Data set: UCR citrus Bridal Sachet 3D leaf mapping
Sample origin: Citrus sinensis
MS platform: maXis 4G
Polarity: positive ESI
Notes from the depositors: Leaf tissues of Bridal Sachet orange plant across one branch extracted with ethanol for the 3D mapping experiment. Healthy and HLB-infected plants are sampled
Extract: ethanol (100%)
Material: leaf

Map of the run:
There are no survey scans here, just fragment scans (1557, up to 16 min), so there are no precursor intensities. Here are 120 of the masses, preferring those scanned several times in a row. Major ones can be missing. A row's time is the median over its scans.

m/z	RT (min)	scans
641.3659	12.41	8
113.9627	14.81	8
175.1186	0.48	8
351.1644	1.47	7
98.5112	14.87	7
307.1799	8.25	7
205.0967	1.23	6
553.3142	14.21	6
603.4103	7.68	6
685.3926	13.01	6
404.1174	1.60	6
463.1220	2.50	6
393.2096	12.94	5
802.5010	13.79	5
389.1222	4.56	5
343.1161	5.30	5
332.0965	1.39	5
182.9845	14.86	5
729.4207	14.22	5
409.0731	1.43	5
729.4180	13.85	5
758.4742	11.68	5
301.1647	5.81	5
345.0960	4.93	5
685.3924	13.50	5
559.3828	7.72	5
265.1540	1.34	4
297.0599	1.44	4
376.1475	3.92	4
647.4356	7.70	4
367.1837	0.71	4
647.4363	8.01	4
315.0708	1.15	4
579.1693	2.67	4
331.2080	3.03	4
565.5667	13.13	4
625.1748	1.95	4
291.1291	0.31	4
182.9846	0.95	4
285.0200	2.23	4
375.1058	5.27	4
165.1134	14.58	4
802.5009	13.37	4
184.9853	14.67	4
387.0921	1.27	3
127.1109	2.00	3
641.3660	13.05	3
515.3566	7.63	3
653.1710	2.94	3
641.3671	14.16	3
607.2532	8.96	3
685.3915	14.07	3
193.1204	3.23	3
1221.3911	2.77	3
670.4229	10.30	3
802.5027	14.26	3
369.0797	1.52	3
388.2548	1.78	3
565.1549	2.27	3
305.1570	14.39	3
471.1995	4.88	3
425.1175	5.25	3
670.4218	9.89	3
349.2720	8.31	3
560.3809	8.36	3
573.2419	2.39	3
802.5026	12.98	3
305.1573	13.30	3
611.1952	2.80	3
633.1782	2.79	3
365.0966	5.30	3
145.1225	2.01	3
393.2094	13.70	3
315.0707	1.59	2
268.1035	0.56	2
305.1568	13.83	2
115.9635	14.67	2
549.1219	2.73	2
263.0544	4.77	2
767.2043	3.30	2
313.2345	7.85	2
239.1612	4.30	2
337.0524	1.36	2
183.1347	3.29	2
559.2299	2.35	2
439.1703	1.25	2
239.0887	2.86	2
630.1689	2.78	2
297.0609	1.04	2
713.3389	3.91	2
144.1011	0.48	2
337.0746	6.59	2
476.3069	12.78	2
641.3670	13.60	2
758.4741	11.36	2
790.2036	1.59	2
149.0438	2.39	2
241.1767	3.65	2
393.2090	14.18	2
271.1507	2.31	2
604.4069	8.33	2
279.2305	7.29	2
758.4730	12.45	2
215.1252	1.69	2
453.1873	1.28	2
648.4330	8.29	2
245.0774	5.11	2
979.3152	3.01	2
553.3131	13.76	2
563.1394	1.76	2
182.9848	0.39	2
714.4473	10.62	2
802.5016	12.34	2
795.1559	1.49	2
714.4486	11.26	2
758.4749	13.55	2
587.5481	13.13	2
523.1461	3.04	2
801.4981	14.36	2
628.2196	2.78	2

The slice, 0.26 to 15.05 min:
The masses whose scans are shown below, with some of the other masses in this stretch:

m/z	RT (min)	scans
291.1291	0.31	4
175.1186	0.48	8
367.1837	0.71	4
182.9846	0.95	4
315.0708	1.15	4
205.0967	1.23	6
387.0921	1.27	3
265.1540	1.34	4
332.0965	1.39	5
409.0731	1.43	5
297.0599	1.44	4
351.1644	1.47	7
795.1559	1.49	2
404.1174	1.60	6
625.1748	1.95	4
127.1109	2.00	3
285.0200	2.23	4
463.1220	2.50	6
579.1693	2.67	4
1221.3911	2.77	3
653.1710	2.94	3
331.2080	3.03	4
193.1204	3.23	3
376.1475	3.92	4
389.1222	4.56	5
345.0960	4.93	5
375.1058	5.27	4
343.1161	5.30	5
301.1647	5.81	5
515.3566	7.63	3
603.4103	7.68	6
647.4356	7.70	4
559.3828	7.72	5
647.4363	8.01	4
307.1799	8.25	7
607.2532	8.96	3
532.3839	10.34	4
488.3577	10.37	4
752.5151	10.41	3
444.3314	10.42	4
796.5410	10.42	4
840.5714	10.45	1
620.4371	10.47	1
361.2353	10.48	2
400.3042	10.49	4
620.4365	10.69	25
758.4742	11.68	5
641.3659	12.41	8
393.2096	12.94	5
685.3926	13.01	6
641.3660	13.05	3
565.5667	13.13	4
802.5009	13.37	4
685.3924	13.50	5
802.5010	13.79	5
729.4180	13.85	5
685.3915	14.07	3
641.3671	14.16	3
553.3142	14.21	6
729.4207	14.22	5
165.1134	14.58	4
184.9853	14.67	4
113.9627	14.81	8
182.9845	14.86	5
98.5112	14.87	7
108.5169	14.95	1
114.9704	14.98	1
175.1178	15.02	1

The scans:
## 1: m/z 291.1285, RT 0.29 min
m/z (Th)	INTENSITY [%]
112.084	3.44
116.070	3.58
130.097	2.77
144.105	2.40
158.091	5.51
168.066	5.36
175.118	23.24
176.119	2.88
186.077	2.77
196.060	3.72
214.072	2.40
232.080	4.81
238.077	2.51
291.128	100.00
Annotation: C10H19N4O6+; most likely C10H18N4O6 as [M+H]+. No structure assigned. Estimated probability 0.98.
Peaks: 291.128 = C10H19N4O6+ precursor | 232.080 = C9H14NO6+ loss of CH5N3 | 214.072 = C9H12NO5+ loss of CH7N3O | 196.060 = C9H10NO4+ | 175.118 = C6H15N4O2+ loss of C4H4O4 | 168.066 = C8H10NO3+ loss of C2H9N3O3 | 158.091 = C6H12N3O2+ loss of C4H7NO4 | 130.097 = C5H12N3O+ loss of C5H7NO5 | 116.070 = C5H10NO2+ loss of C5H9N3O4
Possible structures for C10H18N4O6 [M+H]+ (probability): N=C(N)NCCCC(NC(=O)CC(O)C(=O)O)C(=O)O 0.08 | N2-(3-Carboxy-2-hydroxy-1-oxopropyl)arginine, N=C(N)NCCCC(NC(=O)C(O)CC(=O)O)C(=O)O 0.07 | not listed 0.85

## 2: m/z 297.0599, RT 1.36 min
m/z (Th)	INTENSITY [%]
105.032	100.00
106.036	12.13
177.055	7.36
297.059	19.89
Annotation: Composition C13H13O8+; not identified further. Another ion of the same compound would help confirm this. Estimated probability 0.94.
Peaks: 297.059 = C13H13O8+ precursor | 177.055 = C10H9O3+ loss of C3H4O5 | 105.032 = C7H5O+ loss of C6H8O7

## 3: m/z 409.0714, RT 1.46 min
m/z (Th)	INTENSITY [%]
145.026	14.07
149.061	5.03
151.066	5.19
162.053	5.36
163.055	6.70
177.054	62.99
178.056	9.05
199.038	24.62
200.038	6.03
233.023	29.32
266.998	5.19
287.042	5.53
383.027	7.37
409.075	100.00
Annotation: Likely O-Feruloylgalactaric acid, COc1cc(C=CC(=O)OC(C(=O)O)C(O)C(O)C(O)C(=O)O)ccc1O (C16H18O11, [M+Na]+). Estimated probability 0.81.
Peaks: 409.075 = C16H18NaO11+ precursor | 266.998 = C7H7O11+ loss of C9H11Na | 199.038 = C12H7O3+ | 177.054 = C10H9O3+ feruloyl acylium | 145.026 = C7H6NaO2+
Possible structures for C16H18O11 [M+Na]+ (probability): O-Feruloylgalactaric acid, COc1cc(C=CC(=O)OC(C(=O)O)C(O)C(O)C(O)C(=O)O)ccc1O 0.81 | not listed 0.19

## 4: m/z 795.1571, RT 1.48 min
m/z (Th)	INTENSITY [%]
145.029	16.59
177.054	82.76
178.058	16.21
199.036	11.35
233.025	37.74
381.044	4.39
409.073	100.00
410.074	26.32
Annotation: Elutes with scan 3, and together they fit one molecule, C16H18O11, as [M+Na]+ there and [2M+Na]+ here. So this ion is probably C32H36NaO22+.
Peaks: 233.025 = C6H10NaO8+ | 199.036 = C10H8NaO3+ | 177.054 = C10H9O3+ | 145.029 = C9H5O2+

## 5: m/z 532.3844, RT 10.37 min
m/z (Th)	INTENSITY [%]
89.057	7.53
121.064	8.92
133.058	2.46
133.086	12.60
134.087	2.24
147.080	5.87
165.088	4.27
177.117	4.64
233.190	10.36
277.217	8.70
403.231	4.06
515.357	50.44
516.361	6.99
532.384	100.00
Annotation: Tentatively CC(C)(C)CC(C)(C)c1ccc(OCCOCCOCCOCCOCCOCCOCCO)cc1 (C28H50O8, [M+NH4]+). This scan alone may not settle the call. Estimated probability 0.61.
Peaks: 515.357 = C28H51O8+ loss of NH3 | 403.231 = C20H35O8+ loss of C8H19N | 277.217 = C18H29O2+ | 233.190 = C16H25O+ | 147.080 = C10H11O+ | 121.064 = C8H9O+
Possible structures for C28H50O8 [M+NH4]+ (probability): CC(C)(C)CC(C)(C)c1ccc(OCCOCCOCCOCCOCCOCCOCCO)cc1 0.61 | CCCCCCCCc1ccc(OCCOCCOCCOCCOCCOCCOCCO)cc1 0.03 | not listed 0.36

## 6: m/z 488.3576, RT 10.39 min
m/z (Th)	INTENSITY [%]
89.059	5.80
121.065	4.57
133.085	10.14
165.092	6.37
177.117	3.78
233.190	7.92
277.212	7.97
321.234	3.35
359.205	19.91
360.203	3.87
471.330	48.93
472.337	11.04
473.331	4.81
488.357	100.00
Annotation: Likely CC(C)(C)CC(C)(C)c1ccc(OCCOCCOCCOCCOCCOCCO)cc1 (C26H46O7, [M+NH4]+). Estimated probability 0.74. Class: Benzene and substituted derivatives.
Peaks: 488.357 = C26H50NO7+ precursor | 471.330 = C26H47O7+ loss of NH3 | 360.203 = C17H30NO7+ loss of C9H20 | 359.205 = C18H31O7+ loss of C8H19N | 233.190 = C16H25O+ | 121.065 = C8H9O+
Possible structures for C26H46O7 [M+NH4]+ (probability): CC(C)(C)CC(C)(C)c1ccc(OCCOCCOCCOCCOCCOCCO)cc1 0.74 | not listed 0.26

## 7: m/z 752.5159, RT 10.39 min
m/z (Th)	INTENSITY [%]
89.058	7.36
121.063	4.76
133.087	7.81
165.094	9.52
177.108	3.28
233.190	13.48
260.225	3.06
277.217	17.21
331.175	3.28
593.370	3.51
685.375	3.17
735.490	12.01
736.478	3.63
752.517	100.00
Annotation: Tentative composition C38H74NO13+. Estimated probability 0.79.
Peaks: 752.517 = C38H74NO13+ precursor | 736.478 = C37H70NO13+ loss of CH4 | 735.490 = C38H71O13+ loss of NH3 | 331.175 = C16H27O7+ | 277.217 = C18H29O2+ | 233.190 = C16H25O+ | 89.058 = C4H9O2+
Possible structures for C38H70O13 [M+NH4]+ (probability): CCCCCCCCc1ccc(OCCOCCOCCOCCOCCOCCOCCOCCOCCOCCOCCOCCO)cc1 0.14 | CC(C)(C)CC(C)(C)c1ccc(OCCOCCOCCOCCOCCOCCOCCOCCOCCOCCOCCOCCO)cc1 0.09 | CC(C)(C)c1ccc(OCCOCCOCCOCCOCCOCCOCCOCCOCCOCCOCCOCCO)c(C(C)(C)C)c1 0.03 | not listed 0.74

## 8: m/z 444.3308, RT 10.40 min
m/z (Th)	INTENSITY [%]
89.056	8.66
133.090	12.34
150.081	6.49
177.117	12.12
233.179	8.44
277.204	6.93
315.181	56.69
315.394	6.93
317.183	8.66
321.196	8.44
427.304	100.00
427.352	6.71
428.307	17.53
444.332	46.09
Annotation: Tentatively CC(C)(C)CC(C)(C)c1ccc(OCCOCCOCCOCCOCCO)cc1 (C24H42O6, [M+NH4]+). This scan alone may not settle the call. Estimated probability 0.66.
Peaks: 444.332 = C24H46NO6+ precursor | 427.304 = C24H43O6+ loss of NH3 | 315.181 = C16H27O6+ loss of C8H19N
Possible structures for C24H42O6 [M+NH4]+ (probability): CC(C)(C)CC(C)(C)c1ccc(OCCOCCOCCOCCOCCO)cc1 0.66 | not listed 0.34

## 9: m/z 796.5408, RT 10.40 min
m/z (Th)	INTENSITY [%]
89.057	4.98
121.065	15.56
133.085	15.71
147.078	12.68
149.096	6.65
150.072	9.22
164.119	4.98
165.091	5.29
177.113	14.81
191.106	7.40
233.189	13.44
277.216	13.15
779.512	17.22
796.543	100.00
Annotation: Tentative composition C40H78NO14+. This scan alone may not settle the call. Estimated probability 0.82.
Peaks: 796.543 = C40H78NO14+ precursor | 779.512 = C40H75O14+ loss of NH3 | 277.216 = C18H29O2+ | 233.189 = C16H25O+ | 191.106 = C12H15O2+ | 177.113 = C8H17O4+ | 165.091 = C10H13O2+ | 149.096 = C10H13O+ | 133.085 = C6H13O3+ | 121.065 = C8H9O+
Possible structures for C40H74O14 [M+NH4]+ (probability): Triton X-100.13, CC(C)(C)CC(C)(C)c1ccc(OCCOCCOCCOCCOCCOCCOCCOCCOCCOCCOCCOCCOCCO)cc1 0.11 | CCCCCCCCc1ccc(OCCOCCOCCOCCOCCOCCOCCOCCOCCOCCOCCOCCOCCO)cc1 0.08 | not listed 0.81

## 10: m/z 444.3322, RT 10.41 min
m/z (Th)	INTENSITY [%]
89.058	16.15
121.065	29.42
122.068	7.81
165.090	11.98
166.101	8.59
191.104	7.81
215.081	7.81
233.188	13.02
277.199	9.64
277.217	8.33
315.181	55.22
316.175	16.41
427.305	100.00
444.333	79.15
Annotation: Likely CC(C)(C)CC(C)(C)c1ccc(OCCOCCOCCOCCOCCO)cc1 (C24H42O6, [M+NH4]+). Estimated probability 0.72. Class: Benzene and substituted derivatives. This scan alone may not settle the call.
Peaks: 444.333 = C24H46NO6+ precursor | 427.305 = C24H43O6+ loss of NH3 | 316.175 = C15H26NO6+ loss of C9H20 | 315.181 = C16H27O6+ loss of C8H19N | 277.199 = C14H29O5+ loss of C10H17NO | 233.188 = C16H25O+ | 191.104 = C12H15O2+ | 165.090 = C10H13O2+ | 121.065 = C8H9O+
Possible structures for C24H42O6 [M+NH4]+ (probability): CC(C)(C)CC(C)(C)c1ccc(OCCOCCOCCOCCOCCO)cc1 0.72 | not listed 0.28

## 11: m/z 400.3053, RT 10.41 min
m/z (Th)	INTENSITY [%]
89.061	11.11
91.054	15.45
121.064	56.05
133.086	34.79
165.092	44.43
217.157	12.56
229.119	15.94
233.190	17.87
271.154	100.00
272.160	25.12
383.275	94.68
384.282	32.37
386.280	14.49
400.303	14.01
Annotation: Tentatively Triton X-45(n=4), CC(C)(C)CC(C)(C)c1ccc(OCCOCCOCCOCCO)cc1 (C22H38O5, [M+NH4]+). Estimated probability 0.67.
Peaks: 400.303 = C22H42NO5+ precursor | 383.275 = C22H39O5+ loss of NH3 | 271.154 = C14H23O5+ loss of C8H19N | 217.157 = C15H21O+ | 121.064 = C8H9O+ | 91.054 = C7H7+
Possible structures for C22H38O5 [M+NH4]+ (probability): Triton X-45(n=4), CC(C)(C)CC(C)(C)c1ccc(OCCOCCOCCOCCO)cc1 0.67 | not listed 0.33

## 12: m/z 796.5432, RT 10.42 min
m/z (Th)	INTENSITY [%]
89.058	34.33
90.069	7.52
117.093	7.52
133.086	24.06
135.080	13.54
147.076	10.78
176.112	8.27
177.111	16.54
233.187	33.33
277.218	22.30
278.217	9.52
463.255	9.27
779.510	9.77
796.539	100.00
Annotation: Tentative composition C40H78NO14+. This scan alone may not settle the call. Estimated probability 0.82.
Peaks: 796.539 = C40H78NO14+ precursor | 779.510 = C40H75O14+ loss of NH3 | 463.255 = C22H39O10+ | 233.187 = C16H25O+ | 177.111 = C8H17O4+ | 135.080 = C9H11O+ | 133.086 = C6H13O3+
Possible structures for C40H74O14 [M+NH4]+ (probability): Triton X-100.13, CC(C)(C)CC(C)(C)c1ccc(OCCOCCOCCOCCOCCOCCOCCOCCOCCOCCOCCOCCOCCO)cc1 0.11 | CCCCCCCCc1ccc(OCCOCCOCCOCCOCCOCCOCCOCCOCCOCCOCCOCCOCCO)cc1 0.08 | not listed 0.81

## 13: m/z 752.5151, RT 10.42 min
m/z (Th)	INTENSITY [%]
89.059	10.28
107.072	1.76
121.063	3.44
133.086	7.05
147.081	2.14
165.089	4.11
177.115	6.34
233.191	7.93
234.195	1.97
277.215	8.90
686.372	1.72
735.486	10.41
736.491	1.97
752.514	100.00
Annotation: Tentative composition C38H74NO13+. Estimated probability 0.61.
Peaks: 752.514 = C38H74NO13+ precursor | 735.486 = C38H71O13+ loss of NH3 | 277.215 = C18H29O2+ | 233.191 = C16H25O+ | 165.089 = C10H13O2+ | 147.081 = C10H11O+ | 133.086 = C6H13O3+ | 121.063 = C8H9O+ | 89.059 = C4H9O2+

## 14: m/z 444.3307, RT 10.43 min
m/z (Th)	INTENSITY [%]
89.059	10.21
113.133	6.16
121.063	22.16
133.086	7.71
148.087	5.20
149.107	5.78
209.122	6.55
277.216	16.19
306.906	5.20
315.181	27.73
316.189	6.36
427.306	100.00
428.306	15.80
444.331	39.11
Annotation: Likely CC(C)(C)CC(C)(C)c1ccc(OCCOCCOCCOCCOCCO)cc1 (C24H42O6, [M+NH4]+). Estimated probability 0.72. Class: Benzene and substituted derivatives. This scan alone may not settle the call.
Peaks: 444.331 = C24H46NO6+ precursor | 427.306 = C24H43O6+ loss of NH3 | 315.181 = C16H27O6+ loss of C8H19N | 121.063 = C8H9O+ | 113.133 = C8H17+
Possible structures for C24H42O6 [M+NH4]+ (probability): CC(C)(C)CC(C)(C)c1ccc(OCCOCCOCCOCCOCCO)cc1 0.72 | not listed 0.28

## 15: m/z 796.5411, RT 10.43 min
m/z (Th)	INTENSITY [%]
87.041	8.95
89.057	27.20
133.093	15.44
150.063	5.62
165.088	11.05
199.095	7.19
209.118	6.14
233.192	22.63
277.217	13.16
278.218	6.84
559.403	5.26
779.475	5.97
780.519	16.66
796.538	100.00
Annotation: Tentative composition C40H78NO14+. This scan alone may not settle the call.

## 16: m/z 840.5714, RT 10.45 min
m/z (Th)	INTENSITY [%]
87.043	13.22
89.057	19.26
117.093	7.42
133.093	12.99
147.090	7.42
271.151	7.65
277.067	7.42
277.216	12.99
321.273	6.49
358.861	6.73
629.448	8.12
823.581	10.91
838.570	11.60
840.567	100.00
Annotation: Composition C42H82NO15+; not identified further. This scan alone may not settle the call.

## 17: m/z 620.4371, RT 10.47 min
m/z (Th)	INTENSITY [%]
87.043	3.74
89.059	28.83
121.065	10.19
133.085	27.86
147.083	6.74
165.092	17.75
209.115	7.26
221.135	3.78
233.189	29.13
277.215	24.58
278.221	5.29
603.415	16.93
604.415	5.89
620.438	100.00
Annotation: Tentatively Igepal CA, CC(C)(C)CC(C)(C)c1ccc(OCCOCCOCCOCCOCCOCCOCCOCCOCCO)cc1 (C32H58O10, [M+NH4]+). Estimated probability 0.57.
Peaks: 620.438 = C32H62NO10+ precursor | 277.215 = C18H29O2+ | 233.189 = C16H25O+ | 209.115 = C12H17O3+ | 165.092 = C10H13O2+ | 133.085 = C6H13O3+ | 121.065 = C8H9O+ | 89.059 = C4H9O2+ | 87.043 = C4H7O2+
Possible structures for C32H58O10 [M+NH4]+ (probability): Igepal CA, CC(C)(C)CC(C)(C)c1ccc(OCCOCCOCCOCCOCCOCCOCCOCCOCCO)cc1 0.57 | CCCCCCCCc1ccc(OCCOCCOCCOCCOCCOCCOCCOCCOCCO)cc1 0.13 | not listed 0.30

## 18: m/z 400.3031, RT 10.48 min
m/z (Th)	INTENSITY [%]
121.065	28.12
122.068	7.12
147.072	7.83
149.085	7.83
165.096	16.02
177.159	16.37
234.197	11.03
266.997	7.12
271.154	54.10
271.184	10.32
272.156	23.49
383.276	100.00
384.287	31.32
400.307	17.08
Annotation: Tentatively Triton X-45(n=4), CC(C)(C)CC(C)(C)c1ccc(OCCOCCOCCOCCO)cc1 (C22H38O5, [M+NH4]+). This scan alone may not settle the call. Estimated probability 0.52.
Peaks: 400.307 = C22H42NO5+ precursor | 383.276 = C22H39O5+ loss of NH3 | 271.154 = C14H23O5+ loss of C8H19N | 121.065 = C8H9O+
Possible structures for C22H38O5 [M+NH4]+ (probability): Triton X-45(n=4), CC(C)(C)CC(C)(C)c1ccc(OCCOCCOCCOCCO)cc1 0.52 | not listed 0.48

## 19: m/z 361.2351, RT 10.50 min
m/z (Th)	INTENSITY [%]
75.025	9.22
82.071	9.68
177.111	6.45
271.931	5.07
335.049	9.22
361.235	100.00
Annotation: Tentative composition C22H33O4+. This scan alone may not settle the call.

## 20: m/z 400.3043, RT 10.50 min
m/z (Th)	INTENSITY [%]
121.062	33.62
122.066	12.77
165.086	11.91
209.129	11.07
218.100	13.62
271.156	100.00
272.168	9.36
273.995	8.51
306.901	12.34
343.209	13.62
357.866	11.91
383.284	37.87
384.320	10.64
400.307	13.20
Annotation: Tentative composition C22H42NO5+.

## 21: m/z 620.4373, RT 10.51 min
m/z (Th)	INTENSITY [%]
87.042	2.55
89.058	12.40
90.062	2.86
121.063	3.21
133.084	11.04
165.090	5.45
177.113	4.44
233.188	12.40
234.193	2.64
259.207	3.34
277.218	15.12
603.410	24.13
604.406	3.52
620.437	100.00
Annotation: Tentatively Igepal CA, CC(C)(C)CC(C)(C)c1ccc(OCCOCCOCCOCCOCCOCCOCCOCCOCCO)cc1 (C32H58O10, [M+NH4]+). Estimated probability 0.56. Class: Benzene and substituted derivatives.
Peaks: 620.437 = C32H62NO10+ precursor | 604.406 = C31H58NO10+ loss of CH4 | 603.410 = C32H59O10+ loss of NH3 | 233.188 = C16H25O+ | 177.113 = C8H17O4+ | 165.090 = C10H13O2+ | 133.084 = C6H13O3+ | 121.063 = C8H9O+ | 89.058 = C4H9O2+
Possible structures for C32H58O10 [M+NH4]+ (probability): Igepal CA, CC(C)(C)CC(C)(C)c1ccc(OCCOCCOCCOCCOCCOCCOCCOCCOCCO)cc1 0.56 | CCCCCCCCc1ccc(OCCOCCOCCOCCOCCOCCOCCOCCOCCO)cc1 0.13 | not listed 0.31

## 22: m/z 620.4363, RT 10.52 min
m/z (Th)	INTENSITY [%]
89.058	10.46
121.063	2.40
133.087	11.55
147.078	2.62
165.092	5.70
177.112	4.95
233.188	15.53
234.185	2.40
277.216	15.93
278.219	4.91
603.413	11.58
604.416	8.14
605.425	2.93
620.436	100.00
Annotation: Tentatively Igepal CA, CC(C)(C)CC(C)(C)c1ccc(OCCOCCOCCOCCOCCOCCOCCOCCOCCO)cc1 (C32H58O10, [M+NH4]+). Estimated probability 0.57.
Peaks: 620.436 = C32H62NO10+ precursor | 603.413 = C32H59O10+ loss of NH3 | 277.216 = C18H29O2+ | 234.185 = C15H24NO+ | 233.188 = C16H25O+ | 177.112 = C8H17O4+ | 165.092 = C10H13O2+ | 147.078 = C10H11O+ | 133.087 = C6H13O3+ | 89.058 = C4H9O2+
Possible structures for C32H58O10 [M+NH4]+ (probability): Igepal CA, CC(C)(C)CC(C)(C)c1ccc(OCCOCCOCCOCCOCCOCCOCCOCCOCCO)cc1 0.57 | CCCCCCCCc1ccc(OCCOCCOCCOCCOCCOCCOCCOCCOCCO)cc1 0.13 | not listed 0.30

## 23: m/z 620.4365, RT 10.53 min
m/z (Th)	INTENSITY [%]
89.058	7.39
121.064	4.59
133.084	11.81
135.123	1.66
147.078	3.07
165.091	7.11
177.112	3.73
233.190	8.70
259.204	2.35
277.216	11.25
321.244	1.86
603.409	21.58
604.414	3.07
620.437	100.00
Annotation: Tentatively Igepal CA, CC(C)(C)CC(C)(C)c1ccc(OCCOCCOCCOCCOCCOCCOCCOCCOCCO)cc1 (C32H58O10, [M+NH4]+). Estimated probability 0.57.
Peaks: 620.437 = C32H62NO10+ precursor | 603.409 = C32H59O10+ loss of NH3 | 277.216 = C18H29O2+ | 259.204 = C18H27O+ | 233.190 = C16H25O+ | 177.112 = C8H17O4+ | 165.091 = C10H13O2+ | 147.078 = C10H11O+ | 133.084 = C6H13O3+ | 121.064 = C8H9O+
Possible structures for C32H58O10 [M+NH4]+ (probability): Igepal CA, CC(C)(C)CC(C)(C)c1ccc(OCCOCCOCCOCCOCCOCCOCCOCCOCCO)cc1 0.57 | CCCCCCCCc1ccc(OCCOCCOCCOCCOCCOCCOCCOCCOCCO)cc1 0.13 | not listed 0.30

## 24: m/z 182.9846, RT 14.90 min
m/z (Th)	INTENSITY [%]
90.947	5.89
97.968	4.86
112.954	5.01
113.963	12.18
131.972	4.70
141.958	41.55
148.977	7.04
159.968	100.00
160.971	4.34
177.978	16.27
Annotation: Likely inorganic or metal-containing ion. Estimated probability 0.80.

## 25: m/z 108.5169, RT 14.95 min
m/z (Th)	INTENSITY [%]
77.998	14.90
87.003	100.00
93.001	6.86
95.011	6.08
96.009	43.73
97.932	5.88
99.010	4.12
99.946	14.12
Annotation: Likely inorganic or metal-containing ion. This scan alone may not settle the call. Estimated probability 0.78.

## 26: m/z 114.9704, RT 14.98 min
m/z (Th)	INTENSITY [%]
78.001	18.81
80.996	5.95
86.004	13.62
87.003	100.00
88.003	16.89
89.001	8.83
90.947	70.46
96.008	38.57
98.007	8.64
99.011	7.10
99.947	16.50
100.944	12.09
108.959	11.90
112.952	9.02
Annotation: Unknown.

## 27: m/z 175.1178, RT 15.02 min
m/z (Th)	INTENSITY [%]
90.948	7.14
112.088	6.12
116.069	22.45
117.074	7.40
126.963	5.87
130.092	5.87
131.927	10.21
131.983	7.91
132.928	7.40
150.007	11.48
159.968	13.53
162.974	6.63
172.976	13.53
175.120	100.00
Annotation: Tentative composition C6H15N4O2+. This scan alone may not settle the call.

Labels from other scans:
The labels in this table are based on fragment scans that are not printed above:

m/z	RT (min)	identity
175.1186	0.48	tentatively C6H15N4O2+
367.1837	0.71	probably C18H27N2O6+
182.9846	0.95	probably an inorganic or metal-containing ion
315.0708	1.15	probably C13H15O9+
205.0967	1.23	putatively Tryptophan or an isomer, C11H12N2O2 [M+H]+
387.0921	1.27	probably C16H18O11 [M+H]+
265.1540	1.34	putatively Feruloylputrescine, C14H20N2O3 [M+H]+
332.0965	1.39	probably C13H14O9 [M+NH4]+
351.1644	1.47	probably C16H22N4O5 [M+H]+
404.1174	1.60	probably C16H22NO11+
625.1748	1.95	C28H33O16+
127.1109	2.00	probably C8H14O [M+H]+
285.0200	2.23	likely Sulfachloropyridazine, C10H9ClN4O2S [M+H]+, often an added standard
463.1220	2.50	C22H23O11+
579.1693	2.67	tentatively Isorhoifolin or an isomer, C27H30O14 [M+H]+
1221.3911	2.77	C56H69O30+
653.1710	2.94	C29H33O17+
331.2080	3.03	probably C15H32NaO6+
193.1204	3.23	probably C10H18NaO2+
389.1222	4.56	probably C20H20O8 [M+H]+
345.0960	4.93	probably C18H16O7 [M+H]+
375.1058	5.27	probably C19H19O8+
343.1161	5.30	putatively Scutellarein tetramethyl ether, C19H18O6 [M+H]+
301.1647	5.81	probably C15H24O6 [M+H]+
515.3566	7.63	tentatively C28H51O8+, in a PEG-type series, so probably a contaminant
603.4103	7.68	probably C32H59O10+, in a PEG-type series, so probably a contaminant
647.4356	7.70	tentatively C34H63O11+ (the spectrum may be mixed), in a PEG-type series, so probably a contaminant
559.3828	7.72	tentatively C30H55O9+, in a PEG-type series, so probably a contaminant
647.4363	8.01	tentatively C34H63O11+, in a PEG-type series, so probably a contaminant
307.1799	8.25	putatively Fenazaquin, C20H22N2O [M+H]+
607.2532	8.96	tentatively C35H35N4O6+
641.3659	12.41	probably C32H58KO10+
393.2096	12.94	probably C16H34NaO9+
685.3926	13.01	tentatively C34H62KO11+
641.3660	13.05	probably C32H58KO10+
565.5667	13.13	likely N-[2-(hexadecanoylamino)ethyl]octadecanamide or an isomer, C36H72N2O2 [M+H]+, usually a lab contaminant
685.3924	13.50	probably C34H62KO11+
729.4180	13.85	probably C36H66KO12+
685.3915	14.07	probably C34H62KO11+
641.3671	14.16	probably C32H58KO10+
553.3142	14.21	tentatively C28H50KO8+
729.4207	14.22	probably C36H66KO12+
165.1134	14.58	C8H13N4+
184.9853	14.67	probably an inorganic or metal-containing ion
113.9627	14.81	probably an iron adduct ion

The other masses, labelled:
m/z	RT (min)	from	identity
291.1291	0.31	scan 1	probably C10H18N4O6 [M+H]+
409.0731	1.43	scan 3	likely O-Feruloylgalactaric acid, C16H18O11 [M+Na]+
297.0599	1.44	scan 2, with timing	probably [M+H-H2O]+ of the molecule that gives 332.0965 (C13H14O9)
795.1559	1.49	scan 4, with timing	probably [2M+Na]+ of the molecule that gives 409.0731 (likely O-Feruloylgalactaric acid)
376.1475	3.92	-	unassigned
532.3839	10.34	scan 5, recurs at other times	tentatively CC(C)(C)CC(C)(C)c1ccc(OCCOCCOCCOCCOCCOCCOCCO)cc1, C28H50O8 [M+NH4]+, usually a lab contaminant (perhaps background, or a peak's tail)
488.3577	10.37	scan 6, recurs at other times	likely CC(C)(C)CC(C)(C)c1ccc(OCCOCCOCCOCCOCCOCCO)cc1, C26H46O7 [M+NH4]+, usually a lab contaminant (perhaps background, or a peak's tail)
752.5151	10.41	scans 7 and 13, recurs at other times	tentatively C38H74NO13+ (perhaps background, or a peak's tail)
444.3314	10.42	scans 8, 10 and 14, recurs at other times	likely CC(C)(C)CC(C)(C)c1ccc(OCCOCCOCCOCCOCCO)cc1, C24H42O6 [M+NH4]+, usually a lab contaminant (perhaps background, or a peak's tail)
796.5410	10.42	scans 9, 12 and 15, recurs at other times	tentatively C40H78NO14+ (perhaps background, or a peak's tail)
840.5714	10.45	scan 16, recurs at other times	probably C42H82NO15+ (perhaps background, or a peak's tail)
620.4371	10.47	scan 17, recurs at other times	tentatively Igepal CA, C32H58O10 [M+NH4]+, usually a lab contaminant (perhaps background, or a peak's tail)
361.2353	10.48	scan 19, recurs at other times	tentatively C22H33O4+ (perhaps background, or a peak's tail)
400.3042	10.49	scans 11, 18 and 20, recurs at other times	tentatively Triton X-45(n=4), C22H38O5 [M+NH4]+, usually a lab contaminant (perhaps background, or a peak's tail)
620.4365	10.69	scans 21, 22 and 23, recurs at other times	tentatively Igepal CA, C32H58O10 [M+NH4]+, usually a lab contaminant (perhaps background, or a peak's tail)
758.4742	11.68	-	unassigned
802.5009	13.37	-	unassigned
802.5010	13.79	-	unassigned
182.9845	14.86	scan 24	probably an inorganic or metal-containing ion
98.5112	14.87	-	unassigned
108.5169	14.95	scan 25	probably an inorganic or metal-containing ion
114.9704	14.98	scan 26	unassigned
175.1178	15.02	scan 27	tentatively C6H15N4O2+

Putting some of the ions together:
- At 1.39 min, 2 masses probably come from one molecule, C13H14O9: 332.0965 [M+NH4]+ and 297.0599 [M+H-H2O]+.
- At 1.43 min, 2 masses probably come from one molecule, likely O-Feruloylgalactaric acid (C16H18O11): 409.0731 [M+Na]+ and 795.1559 [2M+Na]+.